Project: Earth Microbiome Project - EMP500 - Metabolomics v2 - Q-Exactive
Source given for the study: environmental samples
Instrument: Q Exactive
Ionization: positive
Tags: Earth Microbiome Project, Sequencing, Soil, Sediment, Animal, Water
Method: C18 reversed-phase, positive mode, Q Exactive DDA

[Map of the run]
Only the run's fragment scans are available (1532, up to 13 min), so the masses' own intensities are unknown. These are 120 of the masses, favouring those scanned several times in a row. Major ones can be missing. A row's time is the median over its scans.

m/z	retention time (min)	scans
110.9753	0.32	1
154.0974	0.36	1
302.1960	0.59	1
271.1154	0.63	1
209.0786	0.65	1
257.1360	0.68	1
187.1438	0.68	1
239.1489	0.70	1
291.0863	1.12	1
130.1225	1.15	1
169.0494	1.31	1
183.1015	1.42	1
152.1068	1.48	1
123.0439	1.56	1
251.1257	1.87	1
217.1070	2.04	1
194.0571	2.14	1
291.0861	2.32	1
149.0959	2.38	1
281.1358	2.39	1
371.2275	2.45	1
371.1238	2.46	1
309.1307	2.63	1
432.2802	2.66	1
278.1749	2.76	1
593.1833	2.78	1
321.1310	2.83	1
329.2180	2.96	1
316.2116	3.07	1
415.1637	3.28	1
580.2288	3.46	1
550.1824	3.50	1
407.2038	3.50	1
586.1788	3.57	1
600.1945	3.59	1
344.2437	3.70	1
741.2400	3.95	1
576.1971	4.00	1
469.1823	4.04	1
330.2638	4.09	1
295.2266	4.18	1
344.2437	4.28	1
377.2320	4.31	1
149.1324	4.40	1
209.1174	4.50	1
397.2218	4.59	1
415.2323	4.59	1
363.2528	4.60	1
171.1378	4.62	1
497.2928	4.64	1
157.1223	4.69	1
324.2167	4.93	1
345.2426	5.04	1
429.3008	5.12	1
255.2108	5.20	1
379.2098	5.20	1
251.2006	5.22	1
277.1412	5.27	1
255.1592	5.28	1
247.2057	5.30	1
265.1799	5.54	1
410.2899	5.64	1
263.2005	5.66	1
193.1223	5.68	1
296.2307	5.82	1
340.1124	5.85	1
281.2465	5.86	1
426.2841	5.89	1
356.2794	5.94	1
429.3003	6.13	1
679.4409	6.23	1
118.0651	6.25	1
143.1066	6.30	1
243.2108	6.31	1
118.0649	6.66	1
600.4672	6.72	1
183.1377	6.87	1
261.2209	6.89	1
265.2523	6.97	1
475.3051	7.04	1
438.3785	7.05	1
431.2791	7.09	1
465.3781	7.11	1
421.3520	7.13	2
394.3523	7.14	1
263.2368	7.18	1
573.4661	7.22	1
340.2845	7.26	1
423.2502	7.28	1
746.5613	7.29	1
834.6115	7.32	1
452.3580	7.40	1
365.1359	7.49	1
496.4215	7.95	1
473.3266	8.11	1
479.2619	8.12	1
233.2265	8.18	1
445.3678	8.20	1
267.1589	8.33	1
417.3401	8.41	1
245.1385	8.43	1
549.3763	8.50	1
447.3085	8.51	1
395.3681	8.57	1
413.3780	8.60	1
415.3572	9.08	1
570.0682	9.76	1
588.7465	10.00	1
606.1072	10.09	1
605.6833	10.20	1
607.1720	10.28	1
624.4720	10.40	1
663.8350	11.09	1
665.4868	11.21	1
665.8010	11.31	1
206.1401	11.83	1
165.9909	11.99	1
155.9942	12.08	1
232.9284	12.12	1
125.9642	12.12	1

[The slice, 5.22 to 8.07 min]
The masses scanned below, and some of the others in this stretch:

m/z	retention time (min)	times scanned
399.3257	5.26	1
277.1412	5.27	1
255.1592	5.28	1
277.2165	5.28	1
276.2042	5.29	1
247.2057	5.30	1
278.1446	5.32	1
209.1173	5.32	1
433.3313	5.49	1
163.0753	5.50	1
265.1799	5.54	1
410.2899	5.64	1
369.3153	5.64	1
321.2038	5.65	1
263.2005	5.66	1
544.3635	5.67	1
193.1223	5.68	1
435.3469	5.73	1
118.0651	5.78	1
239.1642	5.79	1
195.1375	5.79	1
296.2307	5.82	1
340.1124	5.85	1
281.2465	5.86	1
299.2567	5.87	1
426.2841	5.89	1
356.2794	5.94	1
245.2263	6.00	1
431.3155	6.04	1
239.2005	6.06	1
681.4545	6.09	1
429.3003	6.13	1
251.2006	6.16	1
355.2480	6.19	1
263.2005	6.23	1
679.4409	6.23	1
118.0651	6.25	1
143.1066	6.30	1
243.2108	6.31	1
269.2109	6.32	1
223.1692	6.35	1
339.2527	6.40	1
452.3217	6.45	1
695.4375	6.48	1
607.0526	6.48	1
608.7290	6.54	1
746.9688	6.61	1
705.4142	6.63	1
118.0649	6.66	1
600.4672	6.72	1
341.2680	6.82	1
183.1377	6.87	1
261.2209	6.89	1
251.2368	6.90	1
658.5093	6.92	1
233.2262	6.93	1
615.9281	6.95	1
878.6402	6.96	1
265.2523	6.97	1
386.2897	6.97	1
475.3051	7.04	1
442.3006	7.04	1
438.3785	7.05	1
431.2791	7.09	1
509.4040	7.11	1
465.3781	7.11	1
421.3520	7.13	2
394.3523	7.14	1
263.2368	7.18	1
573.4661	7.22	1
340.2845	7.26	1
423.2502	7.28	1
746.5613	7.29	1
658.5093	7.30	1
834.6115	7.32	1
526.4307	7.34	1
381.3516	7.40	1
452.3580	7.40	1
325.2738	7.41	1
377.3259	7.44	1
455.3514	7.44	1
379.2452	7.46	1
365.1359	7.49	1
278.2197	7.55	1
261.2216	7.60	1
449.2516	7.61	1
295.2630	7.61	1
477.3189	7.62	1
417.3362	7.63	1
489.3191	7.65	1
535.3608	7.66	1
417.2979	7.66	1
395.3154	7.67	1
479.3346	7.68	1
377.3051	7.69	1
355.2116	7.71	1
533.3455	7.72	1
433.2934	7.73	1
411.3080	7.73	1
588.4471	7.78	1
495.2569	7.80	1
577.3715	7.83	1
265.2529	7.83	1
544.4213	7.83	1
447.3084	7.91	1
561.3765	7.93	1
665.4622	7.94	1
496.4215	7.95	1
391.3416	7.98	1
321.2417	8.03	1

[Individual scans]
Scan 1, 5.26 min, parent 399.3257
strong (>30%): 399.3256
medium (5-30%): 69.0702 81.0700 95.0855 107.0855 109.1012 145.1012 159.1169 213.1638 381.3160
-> The ion is C27H43O2+. Confidence 1.00. Class: Steroids and steroid derivatives.
Peak assignments:
- m/z 399.3256 C27H43O2+ precursor
- m/z 381.3160 C27H41O+ (H2O lost)
- m/z 213.1638 C16H21+
- m/z 159.1169 C12H15+
- m/z 145.1012 C11H13+
- m/z 109.1012 C8H13+
- m/z 107.0855 C8H11+
- m/z 95.0855 C7H11+
- m/z 81.0700 C6H9+
- m/z 69.0702 C5H9+

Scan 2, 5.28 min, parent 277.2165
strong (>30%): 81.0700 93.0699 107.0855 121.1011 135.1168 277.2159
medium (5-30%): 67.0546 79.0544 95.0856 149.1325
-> The ion is C18H29O2+. Confidence 1.00.
Peak assignments:
- m/z 277.2159 C18H29O2+ precursor
- m/z 149.1325 C11H17+
- m/z 135.1168 C10H15+
- m/z 107.0855 C8H11+
- m/z 95.0856 C7H11+
- m/z 93.0699 C7H9+
- m/z 81.0700 C6H9+
- m/z 79.0544 C6H7+
- m/z 67.0546 C5H7+

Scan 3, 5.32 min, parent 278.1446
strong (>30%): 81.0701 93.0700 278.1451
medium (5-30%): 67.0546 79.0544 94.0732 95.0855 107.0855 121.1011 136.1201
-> Likely formula C14H22O4 ([M+Na]+, ion C14H22NaO4+). The selected precursor is its M+1 isotope peak. Confidence 0.70.

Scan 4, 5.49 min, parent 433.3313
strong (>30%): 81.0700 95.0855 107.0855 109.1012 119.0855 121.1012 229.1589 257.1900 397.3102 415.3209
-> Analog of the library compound (CC(CCC(=O)O)C1CCC2C3CC(=O)C4CC(O)CCC4(C)C3CCC12C); mass difference +42.0470, +C3H6. That gives C27H44O4 ([M+H]+). The link is tentative.
Peak assignments:
- m/z 415.3209 C27H43O3+ (H2O lost)
- m/z 397.3102 C27H41O2+ (2 H2O lost)
- m/z 257.1900 C18H25O+
- m/z 229.1589 C16H21O+
- m/z 119.0855 C9H11+
- m/z 109.1012 C8H13+
- m/z 107.0855 C8H11+
- m/z 95.0855 C7H11+
- m/z 81.0700 C6H9+

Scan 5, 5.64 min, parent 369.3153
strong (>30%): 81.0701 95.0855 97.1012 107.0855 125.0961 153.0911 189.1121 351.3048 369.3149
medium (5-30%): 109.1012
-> Best ion formula, uncertain: C26H41O+. Confidence 0.55.
Peak assignments:
- m/z 369.3149 C26H41O+ precursor
- m/z 351.3048 C26H39+ (H2O lost)
- m/z 125.0961 C8H13O+
- m/z 109.1012 C8H13+
- m/z 107.0855 C8H11+
- m/z 97.1012 C7H13+
- m/z 95.0855 C7H11+
- m/z 81.0701 C6H9+
Ranked candidates for C26H40O [M+H]+:
- CC#CCCC(C)C1CCC2C3CC=C4CC(O)CCC4(C)C3CCC12C (0.14)
- C=C(CCCCC)C1CCC2C3=CC=C4CC(O)CCC4(C)C3CCC12C (0.05)
- CC(C)=CC=CCC1CCC2C3CC=C4CC(O)CCC4(C)C3CCC12C (0.05)
- something else (0.76)

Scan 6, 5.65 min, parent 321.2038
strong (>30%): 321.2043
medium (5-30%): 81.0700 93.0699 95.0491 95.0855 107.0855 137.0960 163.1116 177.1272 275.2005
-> Best ion formula, uncertain: C17H30NaO4+. Another ion of the same compound would help confirm this. Confidence 0.70.
Peak assignments:
- m/z 321.2043 C17H30NaO4+ precursor
- m/z 177.1272 C12H17O+
- m/z 163.1116 C11H15O+
- m/z 137.0960 C9H13O+
- m/z 107.0855 C8H11+
- m/z 95.0855 C7H11+
- m/z 95.0491 C6H7O+
- m/z 93.0699 C7H9+
- m/z 81.0700 C6H9+

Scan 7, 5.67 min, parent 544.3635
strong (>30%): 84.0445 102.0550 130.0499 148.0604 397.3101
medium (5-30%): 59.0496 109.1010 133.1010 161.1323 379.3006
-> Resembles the [M+H]+ spectrum of FA 20:1 amide of glutamic acid (m/z 440.3370); the precursor differs by +C7H4O. So [M+H]+ of C32H49NO6. The formula is firmer than the structure.
Peak assignments:
- m/z 397.3101 C27H41O2+
- m/z 379.3006 C27H39O+
- m/z 148.0604 C5H10NO4+
- m/z 130.0499 C5H8NO3+
- m/z 109.1010 C8H13+
- m/z 102.0550 C4H8NO2+
- m/z 84.0445 C4H6NO+

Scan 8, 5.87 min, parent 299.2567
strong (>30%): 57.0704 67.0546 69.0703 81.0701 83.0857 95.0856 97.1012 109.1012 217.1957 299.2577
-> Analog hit: FA 18:1 | [M+H]+ | delta +15.9949 | +O. That gives C18H34O3 ([M+H]+). Most simply an extra oxygen (hydroxylated or oxidized form), position undetermined. Treat the relationship as a lead only.
Peak assignments:
- m/z 299.2577 C18H35O3+ precursor
- m/z 109.1012 C8H13+
- m/z 97.1012 C7H13+
- m/z 95.0856 C7H11+
- m/z 83.0857 C6H11+
- m/z 81.0701 C6H9+
- m/z 69.0703 C5H9+
- m/z 67.0546 C5H7+
- m/z 57.0704 C4H9+

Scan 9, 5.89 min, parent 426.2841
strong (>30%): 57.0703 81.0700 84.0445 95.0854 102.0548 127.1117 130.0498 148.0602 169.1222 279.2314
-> Likely formula C23H39NO6 ([M+H]+, ion C23H40NO6+). Confidence 0.82.
Peak assignments:
- m/z 279.2314 C18H31O2+
- m/z 169.1222 C10H17O2+
- m/z 148.0602 C5H10NO4+
- m/z 130.0498 C5H8NO3+
- m/z 127.1117 C8H15O+
- m/z 102.0548 C4H8NO2+
- m/z 95.0854 C7H11+
- m/z 84.0445 C4H6NO+
- m/z 81.0700 C6H9+
- m/z 57.0703 C4H9+

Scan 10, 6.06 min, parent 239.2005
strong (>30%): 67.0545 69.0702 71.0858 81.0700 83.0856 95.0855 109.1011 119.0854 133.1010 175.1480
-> Tentatively the lipid FA 13:2 ethyl ester (C15H26O2, [M+H]+). Confidence 0.55.
Peak assignments:
- m/z 175.1480 C13H19+
- m/z 119.0854 C9H11+
- m/z 109.1011 C8H13+
- m/z 95.0855 C7H11+
- m/z 83.0856 C6H11+
- m/z 81.0700 C6H9+
- m/z 71.0858 C5H11+
- m/z 69.0702 C5H9+
- m/z 67.0545 C5H7+

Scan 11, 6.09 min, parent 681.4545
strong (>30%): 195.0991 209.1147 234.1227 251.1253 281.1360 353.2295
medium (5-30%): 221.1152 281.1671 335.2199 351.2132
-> Candidate ion formulas, none certain: C36H66NaO10+, score 0.23. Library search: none.

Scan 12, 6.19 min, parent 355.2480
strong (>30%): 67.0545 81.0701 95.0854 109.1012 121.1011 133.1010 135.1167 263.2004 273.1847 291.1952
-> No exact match. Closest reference: MG 18:3 ([M+H]+ 353.2686), shifted by +1.9793 (+O -CH2). Ion C20H35O5+, neutral C20H34O5. The scaffold is a hypothesis.
Peak assignments:
- m/z 263.2004 C17H27O2+ (C3H8O3 lost)
- m/z 135.1167 C10H15+
- m/z 133.1010 C10H13+
- m/z 109.1012 C8H13+
- m/z 95.0854 C7H11+
- m/z 81.0701 C6H9+
- m/z 67.0545 C5H7+

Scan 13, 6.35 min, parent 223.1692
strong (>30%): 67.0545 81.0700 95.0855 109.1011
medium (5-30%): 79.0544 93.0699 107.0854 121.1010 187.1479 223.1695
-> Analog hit: FA 20:2;O | [M+H-H2O]+ | delta -84.0939 | -C6H12. Ion formula C14H23O2+. Treat the relationship as a lead only.
Peak assignments:
- m/z 223.1695 C14H23O2+ precursor
- m/z 187.1479 C14H19+ (2 H2O lost)
- m/z 109.1011 C8H13+
- m/z 107.0854 C8H11+
- m/z 95.0855 C7H11+
- m/z 93.0699 C7H9+
- m/z 81.0700 C6H9+
- m/z 79.0544 C6H7+
- m/z 67.0545 C5H7+

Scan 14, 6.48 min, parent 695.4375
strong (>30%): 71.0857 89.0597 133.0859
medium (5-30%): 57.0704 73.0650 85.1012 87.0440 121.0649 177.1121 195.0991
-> Fragments with one fitting formula: 133.0859 C6H13O3+, 121.0649 C8H9O+, 89.0597 C4H9O2+, 87.0440 C4H7O2+, 85.1012 C6H13+, 73.0650 C4H9O+, 71.0857 C5H11+, 57.0704 C4H9+. Often a marker: 133.0859 (polyethylene glycol unit), 89.0597 (polyethylene glycol unit); isomers are possible. No confident formula. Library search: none.

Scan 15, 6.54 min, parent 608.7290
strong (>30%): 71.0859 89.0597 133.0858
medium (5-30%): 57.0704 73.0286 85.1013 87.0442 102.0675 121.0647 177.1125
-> Fragments with one fitting formula: 133.0858 C6H13O3+, 121.0647 C8H9O+, 89.0597 C4H9O2+, 87.0442 C4H7O2+, 85.1013 C6H13+, 73.0286 C3H5O2+, 71.0859 C5H11+, 57.0704 C4H9+. Often a marker: 133.0858 (polyethylene glycol unit), 89.0597 (polyethylene glycol unit); isomers are possible. No confident formula. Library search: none.

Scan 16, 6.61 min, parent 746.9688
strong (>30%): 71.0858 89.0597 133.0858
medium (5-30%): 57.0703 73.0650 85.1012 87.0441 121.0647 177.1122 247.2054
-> Fragments with one fitting formula: 133.0858 C6H13O3+, 121.0647 C8H9O+, 89.0597 C4H9O2+, 87.0441 C4H7O2+, 85.1012 C6H13+, 73.0650 C4H9O+, 71.0858 C5H11+, 57.0703 C4H9+. Often a marker: 133.0858 (polyethylene glycol unit), 89.0597 (polyethylene glycol unit); isomers are possible. No confident formula. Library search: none.

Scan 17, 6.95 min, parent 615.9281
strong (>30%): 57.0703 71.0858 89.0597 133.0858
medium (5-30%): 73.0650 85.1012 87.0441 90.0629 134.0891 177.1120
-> Fragments with one fitting formula: 133.0858 C6H13O3+, 89.0597 C4H9O2+, 87.0441 C4H7O2+, 85.1012 C6H13+, 73.0650 C4H9O+, 71.0858 C5H11+, 57.0703 C4H9+. Often a marker: 133.0858 (polyethylene glycol unit), 89.0597 (polyethylene glycol unit); isomers are possible. No confident formula. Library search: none.

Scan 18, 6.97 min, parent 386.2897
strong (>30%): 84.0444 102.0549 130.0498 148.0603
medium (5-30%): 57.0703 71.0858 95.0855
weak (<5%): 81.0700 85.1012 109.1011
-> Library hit: CCCCCCCCCCCCCCCC(=O)NC(CCC(=O)O)C(=O)O; C21H39NO5; [M+H]+. Chain isomers are possible.
Peak assignments:
- m/z 148.0603 C5H10NO4+
- m/z 130.0498 C5H8NO3+
- m/z 109.1011 C8H13+
- m/z 102.0549 C4H8NO2+
- m/z 95.0855 C7H11+
- m/z 85.1012 C6H13+
- m/z 84.0444 C4H6NO+
- m/z 81.0700 C6H9+

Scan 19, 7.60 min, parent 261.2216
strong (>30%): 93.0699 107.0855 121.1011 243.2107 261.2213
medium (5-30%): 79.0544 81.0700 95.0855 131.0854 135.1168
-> Tentatively the lipid FA 18:3 (C18H30O2, [M+H-H2O]+). Confidence 0.54.
Peak assignments:
- m/z 261.2213 C18H29O+ precursor
- m/z 243.2107 C18H27+ (H2O lost)
- m/z 135.1168 C10H15+
- m/z 131.0854 C10H11+
- m/z 107.0855 C8H11+
- m/z 95.0855 C7H11+
- m/z 93.0699 C7H9+
- m/z 81.0700 C6H9+
- m/z 79.0544 C6H7+

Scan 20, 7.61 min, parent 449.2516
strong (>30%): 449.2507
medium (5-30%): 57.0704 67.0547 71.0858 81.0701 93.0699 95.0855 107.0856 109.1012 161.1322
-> Best ion formula, uncertain: C23H38NaO7+. A better scan would help confirm this. Confidence 0.76.
Peak assignments:
- m/z 449.2507 C23H38NaO7+ precursor
- m/z 161.1322 C12H17+
- m/z 109.1012 C8H13+
- m/z 107.0856 C8H11+
- m/z 95.0855 C7H11+
- m/z 93.0699 C7H9+
- m/z 81.0701 C6H9+
- m/z 71.0858 C5H11+
- m/z 67.0547 C5H7+
- m/z 57.0704 C4H9+

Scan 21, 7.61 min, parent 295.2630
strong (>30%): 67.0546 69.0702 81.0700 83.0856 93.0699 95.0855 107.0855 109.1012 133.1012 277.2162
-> The ion is C19H35O2+. Confidence 1.00.
Peak assignments:
- m/z 133.1012 C10H13+
- m/z 109.1012 C8H13+
- m/z 107.0855 C8H11+
- m/z 95.0855 C7H11+
- m/z 93.0699 C7H9+
- m/z 83.0856 C6H11+
- m/z 81.0700 C6H9+
- m/z 69.0702 C5H9+
- m/z 67.0546 C5H7+

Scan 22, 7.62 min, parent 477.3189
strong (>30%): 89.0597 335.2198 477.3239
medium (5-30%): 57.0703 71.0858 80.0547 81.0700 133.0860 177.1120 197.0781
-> Fragments with one fitting formula: 133.0860 C6H13O3+, 89.0597 C4H9O2+, 81.0700 C6H9+, 71.0858 C5H11+, 57.0703 C4H9+. Often a marker: 133.0860 (polyethylene glycol unit), 89.0597 (polyethylene glycol unit); isomers are possible. Candidate ion formulas, none certain: C26H46NaO6+, score 0.09. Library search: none.

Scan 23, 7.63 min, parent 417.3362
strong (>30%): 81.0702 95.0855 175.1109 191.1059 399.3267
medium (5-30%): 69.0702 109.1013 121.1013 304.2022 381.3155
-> Likely formula C27H44O3 ([M+H]+, ion C27H45O3+). Confidence 0.75. Class: Steroids and steroid derivatives.
Peak assignments:
- m/z 399.3267 C27H43O2+ (H2O lost)
- m/z 381.3155 C27H41O+ (2 H2O lost)
- m/z 304.2022 C19H28O3+•
- m/z 191.1059 C12H15O2+
- m/z 175.1109 C12H15O+
- m/z 109.1013 C8H13+
- m/z 95.0855 C7H11+
- m/z 81.0702 C6H9+
- m/z 69.0702 C5H9+
Ranked candidates for C27H44O3 [M+H]+:
- 3beta,26-dihydroxycholest-5-en-7-one, CC(CO)CCCC(C)C1CCC2C3C(=O)C=C4CC(O)CCC4(C)C3CCC12C (0.07)
- 7-keto-25-hydroxycholesterol, CC(CCCC(C)(C)O)C1CCC2C3C(=O)C=C4CC(O)CCC4(C)C3CCC12C (0.04)
- CC(CCC(C)(C)O)C1CCC2C3C(=O)C=C4CC(C)(O)CCC4(C)C3CCC12C (0.03)
- something else (0.86)

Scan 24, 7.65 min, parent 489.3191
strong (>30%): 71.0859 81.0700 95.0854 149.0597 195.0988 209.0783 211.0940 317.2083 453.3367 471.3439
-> Fragments with one fitting formula: 95.0854 C7H11+, 81.0700 C6H9+, 71.0859 C5H11+. Candidate ion formulas, none certain: C27H46NaO6+, score 0.10. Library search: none.

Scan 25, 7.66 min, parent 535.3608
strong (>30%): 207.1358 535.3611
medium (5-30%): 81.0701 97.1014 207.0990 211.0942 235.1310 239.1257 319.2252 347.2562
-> Fragments with one fitting formula: 97.1014 C7H13+, 81.0701 C6H9+. Candidate ion formulas, none certain: C29H52NaO7+, score 0.11. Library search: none.

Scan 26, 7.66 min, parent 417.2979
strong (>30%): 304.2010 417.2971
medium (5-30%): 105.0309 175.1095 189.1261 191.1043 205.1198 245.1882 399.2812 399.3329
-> Likely formula C24H42O4 ([M+Na]+, ion C24H42NaO4+). A better scan would help confirm this. Confidence 0.72.
Peak assignments:
- m/z 417.2971 C24H42NaO4+ precursor
- m/z 245.1882 C15H26NaO+
- m/z 205.1198 C11H18NaO2+
- m/z 191.1043 C10H16NaO2+
- m/z 175.1095 C10H16NaO+
- m/z 105.0309 C5H6NaO+

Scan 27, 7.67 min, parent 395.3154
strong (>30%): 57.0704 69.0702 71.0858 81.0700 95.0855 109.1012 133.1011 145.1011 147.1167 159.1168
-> Elutes with scan 26, and together they fit one molecule, C24H42O4, as [M+Na]+ there and [M+H]+ here. The ion is then C24H43O4+.
Peak assignments:
- m/z 159.1168 C12H15+
- m/z 147.1167 C11H15+
- m/z 145.1011 C11H13+
- m/z 133.1011 C10H13+
- m/z 109.1012 C8H13+
- m/z 95.0855 C7H11+
- m/z 81.0700 C6H9+
- m/z 71.0858 C5H11+
- m/z 69.0702 C5H9+
- m/z 57.0704 C4H9+

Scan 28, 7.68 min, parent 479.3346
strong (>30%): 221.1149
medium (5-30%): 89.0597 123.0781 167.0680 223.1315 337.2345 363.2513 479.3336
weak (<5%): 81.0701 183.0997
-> Best ion formula, uncertain: C26H48NaO6+. A better scan would help confirm this. Confidence 0.67.
Peak assignments:
- m/z 479.3336 C26H48NaO6+ precursor
- m/z 363.2513 C20H36NaO4+
- m/z 337.2345 C18H34NaO4+
- m/z 221.1149 C11H18NaO3+
- m/z 167.0680 C7H12NaO3+
- m/z 123.0781 C6H12NaO+
- m/z 81.0701 C6H9+

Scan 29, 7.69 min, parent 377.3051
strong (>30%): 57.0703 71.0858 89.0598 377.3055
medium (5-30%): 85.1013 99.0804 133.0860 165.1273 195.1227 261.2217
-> Fragments with one fitting formula: 165.1273 C11H17O+, 133.0860 C6H13O3+, 99.0804 C6H11O+, 89.0598 C4H9O2+, 85.1013 C6H13+, 71.0858 C5H11+, 57.0703 C4H9+. Often a marker: 133.0860 (polyethylene glycol unit), 89.0598 (polyethylene glycol unit); isomers are possible. No confident formula. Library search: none.

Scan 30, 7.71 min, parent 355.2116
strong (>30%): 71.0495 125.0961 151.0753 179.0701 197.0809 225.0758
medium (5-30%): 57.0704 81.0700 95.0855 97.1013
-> Likely formula C19H30O6 ([M+H]+, ion C19H31O6+). Confidence 0.81.
Peak assignments:
- m/z 225.0758 C11H13O5+
- m/z 197.0809 C10H13O4+
- m/z 179.0701 C10H11O3+
- m/z 151.0753 C9H11O2+
- m/z 125.0961 C8H13O+
- m/z 97.1013 C7H13+
- m/z 95.0855 C7H11+
- m/z 81.0700 C6H9+
- m/z 71.0495 C4H7O+
- m/z 57.0704 C4H9+

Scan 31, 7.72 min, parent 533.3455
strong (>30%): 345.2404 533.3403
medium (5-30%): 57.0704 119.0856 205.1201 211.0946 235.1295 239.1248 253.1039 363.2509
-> Fragments with one fitting formula: 119.0856 C9H11+, 57.0704 C4H9+. No confident formula. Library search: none.

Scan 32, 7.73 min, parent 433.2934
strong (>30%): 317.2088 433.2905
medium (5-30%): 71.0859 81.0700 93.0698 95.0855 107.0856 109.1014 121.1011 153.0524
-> Likely formula C24H42O5 ([M+Na]+, ion C24H42NaO5+). A better scan would help confirm this. Confidence 0.76.
Peak assignments:
- m/z 433.2905 C24H42NaO5+ precursor
- m/z 317.2088 C18H30NaO3+
- m/z 153.0524 C6H10NaO3+
- m/z 109.1014 C8H13+
- m/z 107.0856 C8H11+
- m/z 95.0855 C7H11+
- m/z 93.0698 C7H9+
- m/z 81.0700 C6H9+
- m/z 71.0859 C5H11+

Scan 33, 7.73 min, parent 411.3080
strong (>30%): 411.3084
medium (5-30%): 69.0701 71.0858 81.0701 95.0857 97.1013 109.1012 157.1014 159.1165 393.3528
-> Fragments with one fitting formula: 159.1165 C12H15+, 157.1014 C12H13+, 109.1012 C8H13+, 97.1013 C7H13+, 95.0857 C7H11+, 81.0701 C6H9+, 71.0858 C5H11+, 69.0701 C5H9+. No confident formula. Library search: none.

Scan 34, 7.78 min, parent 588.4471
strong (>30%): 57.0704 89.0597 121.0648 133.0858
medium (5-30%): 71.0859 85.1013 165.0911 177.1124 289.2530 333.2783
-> [M+NH4]+ of C32H58O8; a weak lead is CCCCCCCCCCCCc1ccc(OCCOCCOCCOCCOCCOCCOCCO)cc1 or something close to it. Confidence 0.52.
Peak assignments:
- m/z 289.2530 C20H33O+
- m/z 165.0911 C10H13O2+
- m/z 121.0648 C8H9O+
- m/z 85.1013 C6H13+
- m/z 71.0859 C5H11+
- m/z 57.0704 C4H9+
Ranked candidates for C32H58O8 [M+NH4]+:
- CCCCCCCCCCCCc1ccc(OCCOCCOCCOCCOCCOCCOCCO)cc1 (0.09)
- CCCCCCCCCCC(C)c1ccc(OCCOCCOCCOCCOCCOCCOCCO)cc1 (in silico) (0.03)
- something else (0.88)

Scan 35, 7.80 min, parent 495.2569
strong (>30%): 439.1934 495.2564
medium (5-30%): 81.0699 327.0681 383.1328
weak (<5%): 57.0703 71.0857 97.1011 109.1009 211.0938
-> Likely formula C24H40O9 ([M+Na]+, ion C24H40NaO9+). Another ion of the same compound would help confirm this. Confidence 0.75.
Peak assignments:
- m/z 495.2564 C24H40NaO9+ precursor
- m/z 439.1934 C20H32NaO9+ (C4H8 lost)
- m/z 327.0681 C12H16NaO9+
- m/z 211.0938 C9H16NaO4+
- m/z 109.1009 C8H13+
- m/z 97.1011 C7H13+
- m/z 81.0699 C6H9+
- m/z 71.0857 C5H11+
- m/z 57.0703 C4H9+

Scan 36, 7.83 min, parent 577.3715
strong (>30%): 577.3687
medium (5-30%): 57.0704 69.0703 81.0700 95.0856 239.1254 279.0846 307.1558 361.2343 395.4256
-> Best ion formula, uncertain: C31H54NaO8+. Confidence 0.74.
Peak assignments:
- m/z 577.3687 C31H54NaO8+ precursor
- m/z 361.2343 C20H34NaO4+
- m/z 279.0846 C12H16NaO6+
- m/z 239.1254 C11H20NaO4+
- m/z 95.0856 C7H11+
- m/z 81.0700 C6H9+
- m/z 69.0703 C5H9+
- m/z 57.0704 C4H9+
Ranked candidates for C31H54O8 [M+Na]+:
- C=CCCCC(CCCC(CCCCCCC(=O)OCC)(C(=O)OC(C)(C)C)C(=O)OC(C)(C)C)OC(C)=O (0.10)
- something else (0.90)

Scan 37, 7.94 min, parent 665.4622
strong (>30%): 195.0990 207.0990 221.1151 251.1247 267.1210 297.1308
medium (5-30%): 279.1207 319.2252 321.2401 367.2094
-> No confident formula. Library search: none.

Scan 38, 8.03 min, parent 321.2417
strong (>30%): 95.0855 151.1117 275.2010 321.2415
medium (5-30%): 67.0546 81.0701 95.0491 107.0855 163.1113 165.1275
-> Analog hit: FA 18:3;O2 | [M+H-H2O]+ | delta +28.0313 | +C2H4. That gives C20H33O3+. Reads as C2H4 more (chain two carbons longer, or two methyls). The formula is firmer than the structure.
Peak assignments:
- m/z 321.2415 C20H33O3+ precursor
- m/z 275.2010 C18H27O2+ (C2H6O lost)
- m/z 165.1275 C11H17O+
- m/z 163.1113 C11H15O+
- m/z 151.1117 C10H15O+
- m/z 107.0855 C8H11+
- m/z 95.0855 C7H11+
- m/z 95.0491 C6H7O+
- m/z 81.0701 C6H9+
- m/z 67.0546 C5H7+

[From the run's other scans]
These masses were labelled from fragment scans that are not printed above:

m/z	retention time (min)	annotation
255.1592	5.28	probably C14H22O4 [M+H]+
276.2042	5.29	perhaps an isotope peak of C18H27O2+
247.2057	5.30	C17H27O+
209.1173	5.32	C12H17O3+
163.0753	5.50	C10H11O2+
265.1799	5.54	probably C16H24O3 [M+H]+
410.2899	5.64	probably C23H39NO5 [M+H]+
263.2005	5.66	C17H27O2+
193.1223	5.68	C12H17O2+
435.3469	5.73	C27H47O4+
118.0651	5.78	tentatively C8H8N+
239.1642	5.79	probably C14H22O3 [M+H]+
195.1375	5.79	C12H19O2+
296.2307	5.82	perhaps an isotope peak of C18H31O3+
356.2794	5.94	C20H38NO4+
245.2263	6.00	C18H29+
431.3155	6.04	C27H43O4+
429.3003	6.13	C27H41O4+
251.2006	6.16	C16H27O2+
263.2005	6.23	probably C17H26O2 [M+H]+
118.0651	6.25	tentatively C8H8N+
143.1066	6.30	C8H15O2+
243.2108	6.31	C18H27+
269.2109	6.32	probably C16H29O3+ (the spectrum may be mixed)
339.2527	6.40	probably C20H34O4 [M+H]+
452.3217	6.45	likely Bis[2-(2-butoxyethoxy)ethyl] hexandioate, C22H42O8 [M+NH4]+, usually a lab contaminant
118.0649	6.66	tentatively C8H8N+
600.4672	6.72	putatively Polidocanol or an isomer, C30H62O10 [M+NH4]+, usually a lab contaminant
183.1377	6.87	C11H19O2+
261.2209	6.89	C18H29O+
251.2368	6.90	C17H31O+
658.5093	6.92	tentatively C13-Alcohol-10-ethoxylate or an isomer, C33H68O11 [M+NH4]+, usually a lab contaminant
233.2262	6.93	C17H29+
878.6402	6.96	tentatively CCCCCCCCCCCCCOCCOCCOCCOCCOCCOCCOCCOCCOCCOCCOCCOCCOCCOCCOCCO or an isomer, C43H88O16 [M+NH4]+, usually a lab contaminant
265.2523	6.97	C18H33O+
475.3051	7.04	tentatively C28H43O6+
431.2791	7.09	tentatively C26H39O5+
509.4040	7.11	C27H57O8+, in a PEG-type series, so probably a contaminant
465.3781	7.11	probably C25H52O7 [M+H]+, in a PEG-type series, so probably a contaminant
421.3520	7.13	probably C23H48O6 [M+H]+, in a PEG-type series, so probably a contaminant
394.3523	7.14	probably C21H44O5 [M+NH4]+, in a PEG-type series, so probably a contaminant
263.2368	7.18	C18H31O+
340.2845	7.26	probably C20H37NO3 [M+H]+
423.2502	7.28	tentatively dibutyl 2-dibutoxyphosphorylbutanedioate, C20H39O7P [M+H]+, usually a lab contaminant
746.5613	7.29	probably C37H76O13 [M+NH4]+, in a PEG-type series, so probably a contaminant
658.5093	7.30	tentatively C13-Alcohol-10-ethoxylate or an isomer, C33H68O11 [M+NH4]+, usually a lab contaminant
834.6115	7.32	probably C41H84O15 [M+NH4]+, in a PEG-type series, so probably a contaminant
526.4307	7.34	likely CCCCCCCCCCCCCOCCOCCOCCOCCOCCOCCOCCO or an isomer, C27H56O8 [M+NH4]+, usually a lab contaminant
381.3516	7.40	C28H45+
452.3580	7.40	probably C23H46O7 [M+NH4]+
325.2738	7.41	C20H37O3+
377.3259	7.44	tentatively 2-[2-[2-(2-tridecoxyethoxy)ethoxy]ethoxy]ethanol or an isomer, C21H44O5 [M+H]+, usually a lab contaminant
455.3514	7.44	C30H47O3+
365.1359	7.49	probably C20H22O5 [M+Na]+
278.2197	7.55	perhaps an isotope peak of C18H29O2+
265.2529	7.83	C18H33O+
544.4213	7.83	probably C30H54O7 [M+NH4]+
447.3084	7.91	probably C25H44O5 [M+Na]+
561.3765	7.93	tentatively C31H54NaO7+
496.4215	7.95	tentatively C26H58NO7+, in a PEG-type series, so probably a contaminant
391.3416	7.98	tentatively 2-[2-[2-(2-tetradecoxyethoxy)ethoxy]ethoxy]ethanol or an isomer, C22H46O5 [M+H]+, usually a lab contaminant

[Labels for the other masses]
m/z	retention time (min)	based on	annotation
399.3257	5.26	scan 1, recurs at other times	C27H43O2+ (perhaps background, or a peak's tail)
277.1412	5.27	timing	probably [M+Na]+ of the molecule that gives 255.1592 (C14H22O4)
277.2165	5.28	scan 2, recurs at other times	C18H29O2+ (perhaps background, or a peak's tail)
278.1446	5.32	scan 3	perhaps an isotope peak of C14H22NaO4+
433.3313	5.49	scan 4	probably C27H44O4 [M+H]+
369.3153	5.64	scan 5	tentatively C26H41O+
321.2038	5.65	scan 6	tentatively C17H30NaO4+
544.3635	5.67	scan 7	probably C32H49NO6 [M+H]+
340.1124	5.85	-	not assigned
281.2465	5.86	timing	probably [M+H-H2O]+ of the molecule that gives 299.2567 (C18H34O3)
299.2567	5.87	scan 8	probably C18H34O3 [M+H]+
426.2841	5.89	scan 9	probably C23H39NO6 [M+H]+
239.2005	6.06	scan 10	tentatively FA 13:2 ethyl ester, C15H26O2 [M+H]+
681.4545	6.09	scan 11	not assigned
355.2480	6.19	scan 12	probably C20H34O5 [M+H]+
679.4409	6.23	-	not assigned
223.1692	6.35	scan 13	C14H23O2+
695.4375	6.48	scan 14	not assigned
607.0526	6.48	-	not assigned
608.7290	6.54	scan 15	not assigned
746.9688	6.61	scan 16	not assigned
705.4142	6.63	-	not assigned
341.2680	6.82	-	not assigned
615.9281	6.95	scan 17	not assigned
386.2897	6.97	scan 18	putatively CCCCCCCCCCCCCCCC(=O)NC(CCC(=O)O)C(=O)O or an isomer, C21H39NO5 [M+H]+
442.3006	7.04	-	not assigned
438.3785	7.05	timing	probably [M+NH4]+ of the molecule that gives 421.3520 (C23H48O6), in a PEG-type series, so probably a contaminant
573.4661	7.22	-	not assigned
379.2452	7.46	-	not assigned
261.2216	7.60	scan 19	tentatively FA 18:3, C18H30O2 [M+H-H2O]+
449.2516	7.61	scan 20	tentatively C23H38NaO7+
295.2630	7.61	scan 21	C19H35O2+
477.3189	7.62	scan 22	not assigned
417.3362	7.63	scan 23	probably C27H44O3 [M+H]+
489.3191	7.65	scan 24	not assigned
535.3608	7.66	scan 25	not assigned
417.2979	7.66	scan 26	probably C24H42O4 [M+Na]+
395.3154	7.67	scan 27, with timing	probably [M+H]+ of the molecule that gives 417.2979 (C24H42O4)
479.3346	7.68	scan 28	tentatively C26H48NaO6+
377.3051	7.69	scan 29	not assigned
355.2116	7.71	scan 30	probably C19H30O6 [M+H]+
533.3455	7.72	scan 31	not assigned
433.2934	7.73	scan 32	probably C24H42O5 [M+Na]+
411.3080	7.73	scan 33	not assigned
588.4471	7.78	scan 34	tentatively CCCCCCCCCCCCc1ccc(OCCOCCOCCOCCOCCOCCOCCO)cc1 or an isomer, C32H58O8 [M+NH4]+, usually a lab contaminant
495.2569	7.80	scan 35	probably C24H40O9 [M+Na]+
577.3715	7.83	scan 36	tentatively C31H54NaO8+
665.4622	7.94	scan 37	not assigned
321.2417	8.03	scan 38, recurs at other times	C20H33O3+ (perhaps background, or a peak's tail)

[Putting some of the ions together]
- At 5.28 min, 2 masses probably come from one molecule, C14H22O4: 255.1592 [M+H]+ and 277.1412 [M+Na]+.
- At 5.87 min, 2 masses probably come from one molecule, C18H34O3: 299.2567 [M+H]+ and 281.2465 [M+H-H2O]+.
- At 7.13 min, 2 masses probably come from one molecule, C23H48O6, in a PEG-type series, so probably a contaminant: 421.3520 [M+H]+ and 438.3785 [M+NH4]+.
- At 7.66 min, 2 masses probably come from one molecule, C24H42O4: 417.2979 [M+Na]+ and 395.3154 [M+H]+.